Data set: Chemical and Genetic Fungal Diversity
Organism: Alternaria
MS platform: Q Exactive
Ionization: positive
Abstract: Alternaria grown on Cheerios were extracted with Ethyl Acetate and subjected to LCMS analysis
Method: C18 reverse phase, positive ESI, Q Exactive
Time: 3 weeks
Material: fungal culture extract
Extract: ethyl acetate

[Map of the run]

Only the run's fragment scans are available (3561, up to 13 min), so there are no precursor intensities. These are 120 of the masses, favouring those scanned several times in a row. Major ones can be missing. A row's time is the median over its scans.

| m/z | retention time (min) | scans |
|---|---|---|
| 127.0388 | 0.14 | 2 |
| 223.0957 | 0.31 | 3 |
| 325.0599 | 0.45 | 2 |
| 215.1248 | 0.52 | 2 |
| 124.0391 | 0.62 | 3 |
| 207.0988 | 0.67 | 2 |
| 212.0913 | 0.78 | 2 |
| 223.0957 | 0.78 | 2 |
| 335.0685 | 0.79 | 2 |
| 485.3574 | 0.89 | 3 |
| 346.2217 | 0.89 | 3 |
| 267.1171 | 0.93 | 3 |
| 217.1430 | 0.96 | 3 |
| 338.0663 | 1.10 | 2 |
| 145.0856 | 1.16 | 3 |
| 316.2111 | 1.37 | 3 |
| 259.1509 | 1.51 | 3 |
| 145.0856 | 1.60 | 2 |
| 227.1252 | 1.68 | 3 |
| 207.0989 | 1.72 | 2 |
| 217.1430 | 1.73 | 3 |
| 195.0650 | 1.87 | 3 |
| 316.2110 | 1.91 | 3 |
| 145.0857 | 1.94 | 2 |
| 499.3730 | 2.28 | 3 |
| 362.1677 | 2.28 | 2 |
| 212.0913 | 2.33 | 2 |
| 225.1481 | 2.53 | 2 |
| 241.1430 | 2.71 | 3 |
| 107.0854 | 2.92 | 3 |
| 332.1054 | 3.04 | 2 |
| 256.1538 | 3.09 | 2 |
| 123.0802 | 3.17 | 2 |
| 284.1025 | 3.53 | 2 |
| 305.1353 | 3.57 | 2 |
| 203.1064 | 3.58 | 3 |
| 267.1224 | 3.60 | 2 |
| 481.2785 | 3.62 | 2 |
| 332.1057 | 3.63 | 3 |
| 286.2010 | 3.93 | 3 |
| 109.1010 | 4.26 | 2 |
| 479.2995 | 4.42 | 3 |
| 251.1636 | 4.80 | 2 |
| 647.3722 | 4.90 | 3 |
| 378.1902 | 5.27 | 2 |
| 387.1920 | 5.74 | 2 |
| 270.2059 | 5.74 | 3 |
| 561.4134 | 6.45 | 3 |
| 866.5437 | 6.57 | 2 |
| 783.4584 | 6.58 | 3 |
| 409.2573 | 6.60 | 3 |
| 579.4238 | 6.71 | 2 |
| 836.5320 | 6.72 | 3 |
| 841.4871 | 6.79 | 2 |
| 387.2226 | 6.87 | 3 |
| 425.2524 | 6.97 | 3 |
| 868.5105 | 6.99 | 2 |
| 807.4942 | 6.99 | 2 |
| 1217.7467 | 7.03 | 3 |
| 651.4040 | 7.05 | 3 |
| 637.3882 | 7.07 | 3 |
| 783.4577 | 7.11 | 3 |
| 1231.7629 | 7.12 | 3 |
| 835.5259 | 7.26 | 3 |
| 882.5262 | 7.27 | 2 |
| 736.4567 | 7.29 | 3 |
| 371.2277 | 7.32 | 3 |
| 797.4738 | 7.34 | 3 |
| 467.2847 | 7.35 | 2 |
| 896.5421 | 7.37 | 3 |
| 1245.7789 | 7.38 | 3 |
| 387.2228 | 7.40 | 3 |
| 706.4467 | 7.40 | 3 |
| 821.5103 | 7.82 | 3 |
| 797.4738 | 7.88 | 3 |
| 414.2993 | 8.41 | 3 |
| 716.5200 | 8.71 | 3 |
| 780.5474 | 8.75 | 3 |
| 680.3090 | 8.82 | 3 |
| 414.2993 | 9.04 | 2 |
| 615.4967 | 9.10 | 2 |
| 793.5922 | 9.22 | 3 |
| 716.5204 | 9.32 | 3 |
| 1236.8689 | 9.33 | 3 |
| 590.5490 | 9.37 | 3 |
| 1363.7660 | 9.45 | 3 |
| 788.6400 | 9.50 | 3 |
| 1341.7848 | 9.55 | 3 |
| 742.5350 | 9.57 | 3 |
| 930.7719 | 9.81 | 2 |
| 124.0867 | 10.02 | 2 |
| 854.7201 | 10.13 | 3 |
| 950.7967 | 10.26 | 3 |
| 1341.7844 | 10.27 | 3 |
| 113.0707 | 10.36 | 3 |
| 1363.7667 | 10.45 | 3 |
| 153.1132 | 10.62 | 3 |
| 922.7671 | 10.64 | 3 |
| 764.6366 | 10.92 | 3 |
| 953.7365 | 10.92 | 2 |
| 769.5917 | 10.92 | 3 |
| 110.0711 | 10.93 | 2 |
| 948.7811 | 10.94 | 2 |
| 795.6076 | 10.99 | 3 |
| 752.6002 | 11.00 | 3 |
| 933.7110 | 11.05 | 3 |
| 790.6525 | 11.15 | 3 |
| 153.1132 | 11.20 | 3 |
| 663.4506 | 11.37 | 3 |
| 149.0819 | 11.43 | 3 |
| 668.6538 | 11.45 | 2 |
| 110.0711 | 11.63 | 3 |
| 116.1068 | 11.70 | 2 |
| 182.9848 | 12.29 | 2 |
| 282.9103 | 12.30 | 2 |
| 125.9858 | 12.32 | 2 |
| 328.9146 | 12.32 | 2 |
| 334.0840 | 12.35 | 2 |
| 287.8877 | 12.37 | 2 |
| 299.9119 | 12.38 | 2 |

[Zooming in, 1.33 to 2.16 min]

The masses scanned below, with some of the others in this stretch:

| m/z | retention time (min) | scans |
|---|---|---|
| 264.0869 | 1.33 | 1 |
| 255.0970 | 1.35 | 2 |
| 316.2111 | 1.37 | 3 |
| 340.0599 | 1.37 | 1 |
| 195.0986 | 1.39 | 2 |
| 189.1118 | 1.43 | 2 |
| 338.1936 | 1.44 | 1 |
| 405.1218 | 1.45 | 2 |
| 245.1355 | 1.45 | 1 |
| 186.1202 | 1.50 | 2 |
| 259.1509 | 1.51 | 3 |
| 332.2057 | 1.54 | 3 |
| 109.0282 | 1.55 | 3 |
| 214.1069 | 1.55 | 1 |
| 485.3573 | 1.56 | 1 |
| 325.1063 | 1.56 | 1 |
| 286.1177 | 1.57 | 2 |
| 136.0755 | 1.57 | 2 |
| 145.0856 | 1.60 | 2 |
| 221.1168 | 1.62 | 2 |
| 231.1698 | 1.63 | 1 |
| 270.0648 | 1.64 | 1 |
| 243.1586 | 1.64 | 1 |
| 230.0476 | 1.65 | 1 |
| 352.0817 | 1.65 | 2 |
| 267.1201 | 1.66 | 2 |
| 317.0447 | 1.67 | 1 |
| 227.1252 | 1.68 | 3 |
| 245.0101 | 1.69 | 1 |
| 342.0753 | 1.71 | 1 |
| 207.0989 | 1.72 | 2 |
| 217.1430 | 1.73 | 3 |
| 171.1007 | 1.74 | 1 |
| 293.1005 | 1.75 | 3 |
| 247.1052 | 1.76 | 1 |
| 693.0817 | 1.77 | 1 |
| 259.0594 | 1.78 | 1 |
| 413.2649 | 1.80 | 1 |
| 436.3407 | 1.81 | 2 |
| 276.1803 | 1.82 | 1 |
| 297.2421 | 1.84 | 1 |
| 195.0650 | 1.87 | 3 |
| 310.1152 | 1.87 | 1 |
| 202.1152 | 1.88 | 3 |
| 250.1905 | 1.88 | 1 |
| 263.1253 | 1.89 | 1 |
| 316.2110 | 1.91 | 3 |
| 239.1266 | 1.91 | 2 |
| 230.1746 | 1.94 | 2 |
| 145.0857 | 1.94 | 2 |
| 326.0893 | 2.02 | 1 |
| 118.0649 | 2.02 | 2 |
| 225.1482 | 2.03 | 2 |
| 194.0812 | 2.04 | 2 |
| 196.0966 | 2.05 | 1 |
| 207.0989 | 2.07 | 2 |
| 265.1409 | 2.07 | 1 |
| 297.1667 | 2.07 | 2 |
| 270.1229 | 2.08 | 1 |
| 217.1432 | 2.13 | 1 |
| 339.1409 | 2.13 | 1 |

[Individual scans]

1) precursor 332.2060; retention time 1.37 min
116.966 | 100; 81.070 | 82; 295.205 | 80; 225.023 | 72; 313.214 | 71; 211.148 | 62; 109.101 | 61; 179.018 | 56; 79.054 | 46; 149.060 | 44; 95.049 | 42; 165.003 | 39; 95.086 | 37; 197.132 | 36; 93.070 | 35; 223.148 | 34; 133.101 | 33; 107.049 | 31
Likely formula C16H26O6 ([M+NH4]+, ion C16H30NO6+). (p = 0.92).
Fragment ions:
- m/z 79.054 C6H7+
- m/z 81.070 C6H9+
- m/z 93.070 C7H9+
- m/z 95.049 C6H7O+
- m/z 95.086 C7H11+
- m/z 107.049 C7H7O+
- m/z 109.101 C8H13+
- m/z 133.101 C10H13+
- m/z 149.060 C9H9O2+
- m/z 197.132 C15H17+

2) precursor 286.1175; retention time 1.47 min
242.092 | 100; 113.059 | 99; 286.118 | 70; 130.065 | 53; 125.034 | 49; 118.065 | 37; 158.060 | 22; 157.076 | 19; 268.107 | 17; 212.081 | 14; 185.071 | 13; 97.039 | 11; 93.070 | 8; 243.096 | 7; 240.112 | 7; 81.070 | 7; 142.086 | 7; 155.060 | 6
Likely formula C15H15N3O3 ([M+H]+, ion C15H16N3O3+). (p = 0.86).
Fragment ions:
- m/z 81.070 C6H9+
- m/z 93.070 C7H9+
- m/z 97.039 C4H5N2O+
- m/z 113.059 C6H9O2+
- m/z 118.065 C8H8N+
- m/z 125.034 C5H5N2O2+
- m/z 130.065 C9H8N+
- m/z 142.086 C7H12NO2+
- m/z 155.060 C10H7N2+
- m/z 157.076 C10H9N2+
- m/z 158.060 C10H8NO+
- m/z 185.071 C11H9N2O+
- m/z 212.081 C12H10N3O+ loss of C3H6O2
- m/z 240.112 C14H14N3O+ loss of CH2O2
- m/z 242.092 C13H12N3O2+ loss of C2H4O
- m/z 268.107 C15H14N3O2+ loss of H2O
- m/z 286.118 C15H16N3O3+ precursor
Candidates, with the chance of each:
- 0.11 CC(O)C1NC(=O)C(=Cc2c[nH]c3ccccc23)NC1=O as [M+H]+ (in silico)
- 0.05 CC(O)C1NC(=O)C2CC3(O)c4ccccc4NC3N2C1=O as [M+H-H2O]+
- 0.04 3-(3-hydroxypropylamino)-4-(1H-indol-3-yl)pyrrole-2,5-dione, O=C1NC(=O)C(c2c[nH]c3ccccc23)=C1NCCCO as [M+H]+
- 0.80 not listed

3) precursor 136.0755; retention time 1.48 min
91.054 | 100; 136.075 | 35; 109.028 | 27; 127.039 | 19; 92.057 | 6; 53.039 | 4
Composition C8H10NO+; not identified further. (p = 1.00).
Fragment ions:
- m/z 53.039 C4H5+ loss of C4H5NO
- m/z 91.054 C7H7+ loss of CH3NO
- m/z 136.075 C8H10NO+ precursor

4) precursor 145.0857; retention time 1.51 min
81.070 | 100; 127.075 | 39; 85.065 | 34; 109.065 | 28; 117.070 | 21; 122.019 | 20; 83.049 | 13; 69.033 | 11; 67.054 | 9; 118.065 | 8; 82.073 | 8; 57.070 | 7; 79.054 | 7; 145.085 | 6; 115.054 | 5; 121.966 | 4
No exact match. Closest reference: 6-Hydroxycaproic acid, O=C(O)CCCCCO ([M+H]+ 133.0859), shifted by +12.0000 (+C). (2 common, 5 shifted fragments) Formula C7H12O3, [M+H]+. The scaffold is a hypothesis.
Fragment ions:
- m/z 79.054 C6H7+
- m/z 81.070 C6H9+ loss of CH2O2 + H2O
- m/z 85.065 C5H9O+ loss of C2H4O2
- m/z 109.065 C7H9O+ loss of 2 H2O
- m/z 127.075 C7H11O2+ loss of H2O
- m/z 145.085 C7H13O3+ precursor

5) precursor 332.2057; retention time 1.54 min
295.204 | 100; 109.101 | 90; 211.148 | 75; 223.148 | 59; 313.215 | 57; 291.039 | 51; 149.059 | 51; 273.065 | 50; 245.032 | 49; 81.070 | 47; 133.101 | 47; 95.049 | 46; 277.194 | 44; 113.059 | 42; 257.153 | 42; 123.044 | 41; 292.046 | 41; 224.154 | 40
Ion formula probably C16H30NO6+. This scan alone may not settle the call. (p = 0.82).
Fragment ions:
- m/z 81.070 C6H9+
- m/z 95.049 C6H7O+
- m/z 109.101 C8H13+
- m/z 113.059 C6H9O2+
- m/z 123.044 C7H7O2+
- m/z 133.101 C10H13+
- m/z 149.059 C9H9O2+

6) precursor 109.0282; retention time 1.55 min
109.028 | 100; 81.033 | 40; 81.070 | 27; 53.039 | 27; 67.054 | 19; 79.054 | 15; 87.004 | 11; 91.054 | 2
Tentatively 5-Hydroxymethyl-2-furancarboxaldehyde, O=Cc1ccc(CO)o1 or a related isomer (C6H6O3, [M+H-H2O]+).

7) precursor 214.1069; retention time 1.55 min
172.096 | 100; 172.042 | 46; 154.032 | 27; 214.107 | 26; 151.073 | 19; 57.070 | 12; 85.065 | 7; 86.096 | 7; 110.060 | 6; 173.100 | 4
Composition C10H16NO4+; not identified further. (p = 1.00).
Fragment ions:
- m/z 57.070 C4H9+
- m/z 85.065 C5H9O+
- m/z 86.096 C5H12N+
- m/z 110.060 C6H8NO+
- m/z 172.096 C8H14NO3+ loss of C2H2O
- m/z 214.107 C10H16NO4+ precursor

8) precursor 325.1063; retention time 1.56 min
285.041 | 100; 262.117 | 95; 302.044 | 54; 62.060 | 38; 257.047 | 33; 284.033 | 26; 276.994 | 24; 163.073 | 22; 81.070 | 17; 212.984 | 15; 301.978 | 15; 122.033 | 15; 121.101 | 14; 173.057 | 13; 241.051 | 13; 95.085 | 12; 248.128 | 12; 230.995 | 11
Small ions: 95.085 C7H11+, 81.070 C6H9+, 62.060 C2H8NO+. No formula scored well. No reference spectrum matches.

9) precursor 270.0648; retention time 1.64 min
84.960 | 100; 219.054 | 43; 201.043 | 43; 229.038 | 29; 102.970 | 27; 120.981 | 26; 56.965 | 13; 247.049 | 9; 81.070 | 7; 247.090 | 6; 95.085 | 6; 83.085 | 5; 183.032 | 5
Probably not a sample metabolite as such: calcium adduct ion, CaC10H16NO5+. (p = 0.59)

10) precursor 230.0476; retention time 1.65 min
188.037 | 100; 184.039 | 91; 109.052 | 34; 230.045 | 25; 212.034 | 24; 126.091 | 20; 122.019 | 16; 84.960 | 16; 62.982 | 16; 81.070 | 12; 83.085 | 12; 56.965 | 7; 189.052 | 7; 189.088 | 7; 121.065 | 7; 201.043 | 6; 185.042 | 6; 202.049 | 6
Ion formula probably C9H12NO4S+. The call may need more than this one scan. (p = 0.79).
Fragment ions:
- m/z 81.070 C6H9+
- m/z 83.085 C6H11+
- m/z 109.052 C6H7NO+•
- m/z 121.065 C8H9O+
- m/z 122.019 C7H6S+•
- m/z 126.091 C7H12NO+
- m/z 188.037 C7H10NO3S+ loss of C2H2O

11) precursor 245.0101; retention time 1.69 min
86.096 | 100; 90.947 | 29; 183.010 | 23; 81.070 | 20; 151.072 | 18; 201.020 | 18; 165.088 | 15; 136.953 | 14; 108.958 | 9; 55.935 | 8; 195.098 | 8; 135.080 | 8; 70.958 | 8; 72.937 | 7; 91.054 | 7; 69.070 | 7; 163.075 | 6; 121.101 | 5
Precursor loses CO2 to 201.020. Small ions: 91.054 C7H7+. No formula scored well. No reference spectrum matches.

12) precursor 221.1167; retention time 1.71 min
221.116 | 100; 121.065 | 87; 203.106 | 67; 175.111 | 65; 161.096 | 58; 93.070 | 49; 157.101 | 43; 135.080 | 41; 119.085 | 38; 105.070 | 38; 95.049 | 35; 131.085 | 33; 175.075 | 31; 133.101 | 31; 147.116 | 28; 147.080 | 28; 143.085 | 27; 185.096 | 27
Likely formula C13H16O3 ([M+H]+, ion C13H17O3+). (p = 0.72).
Fragment ions:
- m/z 93.070 C7H9+
- m/z 95.049 C6H7O+
- m/z 105.070 C8H9+
- m/z 119.085 C9H11+
- m/z 121.065 C8H9O+
- m/z 131.085 C10H11+ loss of C3H6O3
- m/z 133.101 C10H13+ loss of C3H4O3
- m/z 135.080 C9H11O+ loss of C4H6O2
- m/z 143.085 C11H11+ loss of C2H6O3
- m/z 147.080 C10H11O+ loss of C3H6O2
- m/z 147.116 C11H15+ loss of C2H2O3
- m/z 157.101 C12H13+ loss of CH2O2 + H2O
- m/z 161.096 C11H13O+ loss of C2H4O2
- m/z 175.075 C11H11O2+ loss of C2H6O
- m/z 175.111 C12H15O+ loss of CH2O2
- m/z 185.096 C13H13O+ loss of 2 H2O
- m/z 203.106 C13H15O2+ loss of H2O
- m/z 221.116 C13H17O3+ precursor

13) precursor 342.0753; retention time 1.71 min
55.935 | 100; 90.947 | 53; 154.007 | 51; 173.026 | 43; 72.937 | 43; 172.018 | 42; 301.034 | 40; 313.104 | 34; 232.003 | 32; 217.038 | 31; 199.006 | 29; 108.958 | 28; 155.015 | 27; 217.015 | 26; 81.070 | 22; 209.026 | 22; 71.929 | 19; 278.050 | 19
Small ions: 81.070 C6H9+. No formula scored well. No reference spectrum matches.

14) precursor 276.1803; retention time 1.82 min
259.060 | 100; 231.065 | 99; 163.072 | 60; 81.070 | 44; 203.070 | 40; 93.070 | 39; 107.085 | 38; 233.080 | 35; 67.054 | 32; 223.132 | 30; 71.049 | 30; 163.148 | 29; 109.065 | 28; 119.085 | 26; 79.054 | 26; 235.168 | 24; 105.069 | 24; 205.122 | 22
Small ions: 81.070 C6H9+, 71.049 C4H7O+, 67.054 C5H7+. No formula scored well. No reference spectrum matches.

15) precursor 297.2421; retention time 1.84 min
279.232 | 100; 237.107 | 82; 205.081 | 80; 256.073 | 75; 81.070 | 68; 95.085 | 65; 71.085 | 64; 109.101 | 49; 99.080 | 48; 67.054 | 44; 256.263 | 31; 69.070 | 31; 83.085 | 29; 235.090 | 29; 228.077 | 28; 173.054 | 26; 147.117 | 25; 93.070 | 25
Composition C18H33O3+; not identified further. (p = 1.00).
Fragment ions:
- m/z 67.054 C5H7+
- m/z 69.070 C5H9+
- m/z 71.085 C5H11+
- m/z 81.070 C6H9+
- m/z 83.085 C6H11+
- m/z 93.070 C7H9+
- m/z 95.085 C7H11+
- m/z 99.080 C6H11O+
- m/z 109.101 C8H13+
- m/z 147.117 C11H15+
- m/z 279.232 C18H31O2+ loss of H2O

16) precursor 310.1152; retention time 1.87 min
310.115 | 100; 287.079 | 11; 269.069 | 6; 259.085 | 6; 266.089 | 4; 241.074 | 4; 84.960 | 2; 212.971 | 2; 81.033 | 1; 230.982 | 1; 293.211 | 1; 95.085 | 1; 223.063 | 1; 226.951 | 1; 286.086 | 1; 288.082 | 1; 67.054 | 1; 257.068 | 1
Small ions: 95.085 C7H11+, 81.033 C5H5O+, 67.054 C5H7+. No formula scored well. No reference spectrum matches.

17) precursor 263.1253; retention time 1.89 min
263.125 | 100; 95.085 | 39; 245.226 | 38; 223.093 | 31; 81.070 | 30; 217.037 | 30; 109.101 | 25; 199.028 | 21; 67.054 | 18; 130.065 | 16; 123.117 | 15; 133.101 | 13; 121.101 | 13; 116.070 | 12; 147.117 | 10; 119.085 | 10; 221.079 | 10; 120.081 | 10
Precursor loses C3H6 to 221.079. Small ions: 147.117 C11H15+, 133.101 C10H13+, 130.065 C9H8N+, 123.117 C9H15+, 120.081 C8H10N+, 119.085 C9H11+, 116.070 C5H10NO2+, 109.101 C8H13+, 95.085 C7H11+, 81.070 C6H9+, 67.054 C5H7+. Often a marker: 130.065 (indole methylene), 120.081 (phenylalanine immonium); isomers are possible. No formula scored well. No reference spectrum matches.

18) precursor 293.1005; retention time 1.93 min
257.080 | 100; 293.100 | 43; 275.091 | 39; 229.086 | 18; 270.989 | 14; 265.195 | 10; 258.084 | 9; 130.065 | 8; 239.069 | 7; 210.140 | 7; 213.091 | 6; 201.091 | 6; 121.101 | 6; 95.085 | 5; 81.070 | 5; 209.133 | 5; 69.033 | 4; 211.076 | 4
Level 3: C15H16O6 | [M+H]+ | Altenuene or isomer | COc1cc(O)c2c(c1)C1=CC(O)C(O)CC1(C)OC2=O.
Fragment ions:
- m/z 69.033 C4H5O+
- m/z 201.091 C13H13O2+ loss of C2H4O4
- m/z 211.076 C14H11O2+
- m/z 213.091 C14H13O2+ loss of CH4O4
- m/z 229.086 C14H13O3+ loss of CH2O2 + H2O
- m/z 257.080 C15H13O4+ loss of 2 H2O
- m/z 275.091 C15H15O5+ loss of H2O
- m/z 293.100 C15H17O6+ precursor

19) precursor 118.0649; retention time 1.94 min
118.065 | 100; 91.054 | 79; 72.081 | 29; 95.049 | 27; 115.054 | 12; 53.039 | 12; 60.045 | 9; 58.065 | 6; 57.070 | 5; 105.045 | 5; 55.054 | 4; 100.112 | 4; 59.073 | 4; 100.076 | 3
Composition C8H8N+; not identified further. (p = 1.00).
Fragment ions:
- m/z 53.039 C4H5+ loss of C4H3N
- m/z 91.054 C7H7+ loss of HCN
- m/z 118.065 C8H8N+ precursor

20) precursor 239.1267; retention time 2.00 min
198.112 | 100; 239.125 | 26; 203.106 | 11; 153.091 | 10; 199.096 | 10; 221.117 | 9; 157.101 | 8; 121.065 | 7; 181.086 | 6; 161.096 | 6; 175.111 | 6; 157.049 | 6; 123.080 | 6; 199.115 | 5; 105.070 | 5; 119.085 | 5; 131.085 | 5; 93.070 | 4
Composition C13H19O4+; not identified further. This scan alone may not settle the call. Some main peaks are unassigned, so the spectrum may be mixed.

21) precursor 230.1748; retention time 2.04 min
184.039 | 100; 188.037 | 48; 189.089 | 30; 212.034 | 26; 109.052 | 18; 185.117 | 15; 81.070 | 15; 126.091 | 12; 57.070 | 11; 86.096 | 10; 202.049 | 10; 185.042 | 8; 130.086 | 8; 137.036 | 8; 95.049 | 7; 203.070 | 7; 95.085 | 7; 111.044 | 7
Likely formula C12H20O3 ([M+NH4]+, ion C12H24NO3+). Some main peaks are unassigned, so the spectrum may be mixed.

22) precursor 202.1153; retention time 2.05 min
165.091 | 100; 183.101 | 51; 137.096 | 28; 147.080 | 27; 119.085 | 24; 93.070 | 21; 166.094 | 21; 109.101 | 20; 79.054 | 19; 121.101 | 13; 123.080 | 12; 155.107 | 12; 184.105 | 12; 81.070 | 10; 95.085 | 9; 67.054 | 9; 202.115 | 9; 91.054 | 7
Likely formula C10H16O4 ([M+H]+, ion C10H17O4+). What was isolated is the M+1 isotope of that ion. (p = 0.86)

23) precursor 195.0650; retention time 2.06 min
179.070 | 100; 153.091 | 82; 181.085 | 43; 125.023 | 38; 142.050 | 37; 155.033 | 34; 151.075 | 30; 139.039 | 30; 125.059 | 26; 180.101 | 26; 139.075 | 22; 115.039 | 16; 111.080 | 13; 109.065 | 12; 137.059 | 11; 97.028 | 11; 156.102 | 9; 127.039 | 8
Likely formula C10H10O4 ([M+H]+, ion C10H11O4+).

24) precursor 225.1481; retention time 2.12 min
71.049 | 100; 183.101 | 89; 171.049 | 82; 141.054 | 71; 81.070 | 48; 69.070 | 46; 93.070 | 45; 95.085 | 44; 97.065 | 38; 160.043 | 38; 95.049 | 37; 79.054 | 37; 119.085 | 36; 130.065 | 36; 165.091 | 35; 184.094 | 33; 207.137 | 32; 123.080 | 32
Likely formula C13H20O3 ([M+H]+, ion C13H21O3+). (p = 0.81).
Fragment ions:
- m/z 69.070 C5H9+
- m/z 71.049 C4H7O+
- m/z 79.054 C6H7+
- m/z 81.070 C6H9+
- m/z 93.070 C7H9+
- m/z 95.049 C6H7O+
- m/z 95.085 C7H11+
- m/z 97.065 C6H9O+
- m/z 119.085 C9H11+
- m/z 123.080 C8H11O+
- m/z 141.054 C7H9O3+ loss of C6H12
- m/z 165.091 C10H13O2+ loss of C3H8O
- m/z 183.101 C10H15O3+ loss of C3H6
- m/z 207.137 C13H19O2+ loss of H2O

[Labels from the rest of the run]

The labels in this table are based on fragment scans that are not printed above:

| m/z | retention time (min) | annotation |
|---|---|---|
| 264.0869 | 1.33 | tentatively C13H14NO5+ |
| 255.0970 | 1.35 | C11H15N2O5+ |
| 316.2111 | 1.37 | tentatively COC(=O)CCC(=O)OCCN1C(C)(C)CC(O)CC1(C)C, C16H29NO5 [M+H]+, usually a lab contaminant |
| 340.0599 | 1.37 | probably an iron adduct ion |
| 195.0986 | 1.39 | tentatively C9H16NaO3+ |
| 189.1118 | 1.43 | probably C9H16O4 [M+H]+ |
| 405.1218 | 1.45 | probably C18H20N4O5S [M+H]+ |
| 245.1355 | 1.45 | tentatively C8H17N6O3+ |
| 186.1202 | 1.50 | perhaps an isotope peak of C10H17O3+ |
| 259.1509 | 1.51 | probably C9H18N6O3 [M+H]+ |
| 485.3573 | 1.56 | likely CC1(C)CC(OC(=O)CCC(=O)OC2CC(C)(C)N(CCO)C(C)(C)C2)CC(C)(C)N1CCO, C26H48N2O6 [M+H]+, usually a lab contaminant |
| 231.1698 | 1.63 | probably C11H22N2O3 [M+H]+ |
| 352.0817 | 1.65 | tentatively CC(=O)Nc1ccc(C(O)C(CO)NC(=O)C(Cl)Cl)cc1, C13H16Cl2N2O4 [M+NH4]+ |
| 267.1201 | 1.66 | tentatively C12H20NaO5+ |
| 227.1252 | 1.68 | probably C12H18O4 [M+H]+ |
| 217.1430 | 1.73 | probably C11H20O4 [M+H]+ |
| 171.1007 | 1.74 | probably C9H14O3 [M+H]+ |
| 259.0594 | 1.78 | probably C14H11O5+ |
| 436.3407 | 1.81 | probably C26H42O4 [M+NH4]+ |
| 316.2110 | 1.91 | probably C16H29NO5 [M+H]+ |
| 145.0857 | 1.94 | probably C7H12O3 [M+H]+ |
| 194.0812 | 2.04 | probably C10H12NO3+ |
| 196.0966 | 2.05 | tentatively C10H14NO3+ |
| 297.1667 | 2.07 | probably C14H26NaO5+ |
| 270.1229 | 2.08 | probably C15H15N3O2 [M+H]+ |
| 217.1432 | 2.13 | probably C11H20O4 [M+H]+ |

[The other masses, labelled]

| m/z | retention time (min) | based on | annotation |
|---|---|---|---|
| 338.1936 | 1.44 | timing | probably [M+Na]+ of the molecule that gives 316.2111 (tentatively COC(=O)CCC(=O)OCCN1C(C)(C)CC(O)CC1(C)C), usually a lab contaminant |
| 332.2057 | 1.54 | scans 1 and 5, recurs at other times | probably C16H26O6 [M+NH4]+ (perhaps background, or a peak's tail) |
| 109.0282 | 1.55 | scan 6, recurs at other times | tentatively 5-Hydroxymethyl-2-furancarboxaldehyde or an isomer, C6H6O3 [M+H-H2O]+ (perhaps background, or a peak's tail) |
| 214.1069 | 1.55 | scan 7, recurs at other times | C10H16NO4+ (perhaps background, or a peak's tail) |
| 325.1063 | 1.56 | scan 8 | unknown |
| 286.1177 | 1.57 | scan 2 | probably C15H15N3O3 [M+H]+ |
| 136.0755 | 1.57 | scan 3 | C8H10NO+ |
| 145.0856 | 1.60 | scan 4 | probably C7H12O3 [M+H]+ |
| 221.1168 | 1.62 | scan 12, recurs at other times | probably C13H16O3 [M+H]+ (perhaps background, or a peak's tail) |
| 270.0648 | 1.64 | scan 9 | probably a calcium adduct ion |
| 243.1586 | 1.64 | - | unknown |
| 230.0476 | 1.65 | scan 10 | tentatively C9H12NO4S+ |
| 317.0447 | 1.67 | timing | probably [M+H-H2O]+ of the molecule that gives 352.0817 (tentatively CC(=O)Nc1ccc(C(O)C(CO)NC(=O)C(Cl)Cl)cc1) |
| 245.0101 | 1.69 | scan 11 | unknown |
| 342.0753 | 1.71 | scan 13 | unknown |
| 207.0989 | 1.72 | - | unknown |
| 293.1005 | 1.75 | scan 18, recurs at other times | tentatively Altenuene or an isomer, C15H16O6 [M+H]+ (perhaps background, or a peak's tail) |
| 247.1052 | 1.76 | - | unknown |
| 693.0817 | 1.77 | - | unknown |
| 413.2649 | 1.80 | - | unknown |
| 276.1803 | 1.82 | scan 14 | unknown |
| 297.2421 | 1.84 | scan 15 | C18H33O3+ |
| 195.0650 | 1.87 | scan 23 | probably C10H10O4 [M+H]+ |
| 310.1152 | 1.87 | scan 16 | unknown |
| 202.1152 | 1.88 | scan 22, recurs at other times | perhaps an isotope peak of C10H17O4+ (perhaps background, or a peak's tail) |
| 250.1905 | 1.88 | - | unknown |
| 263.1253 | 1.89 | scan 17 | unknown |
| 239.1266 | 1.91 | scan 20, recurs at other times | probably C13H19O4+ (the spectrum may be mixed) (perhaps background, or a peak's tail) |
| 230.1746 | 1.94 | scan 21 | probably C12H20O3 [M+NH4]+ (the spectrum may be mixed) |
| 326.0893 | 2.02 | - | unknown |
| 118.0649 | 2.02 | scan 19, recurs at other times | C8H8N+ (perhaps background, or a peak's tail) |
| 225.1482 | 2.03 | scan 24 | probably C13H20O3 [M+H]+ |
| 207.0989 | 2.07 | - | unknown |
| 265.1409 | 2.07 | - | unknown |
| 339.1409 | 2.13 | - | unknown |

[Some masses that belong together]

- At 1.37 min, 2 masses probably come from one molecule, tentatively COC(=O)CCC(=O)OCCN1C(C)(C)CC(O)CC1(C)C (C16H29NO5), usually a lab contaminant: 316.2111 [M+H]+ and 338.1936 [M+Na]+.
- At 1.65 min, 2 masses probably come from one molecule, tentatively CC(=O)Nc1ccc(C(O)C(CO)NC(=O)C(Cl)Cl)cc1 (C13H16Cl2N2O4): 352.0817 [M+NH4]+ and 317.0447 [M+H-H2O]+.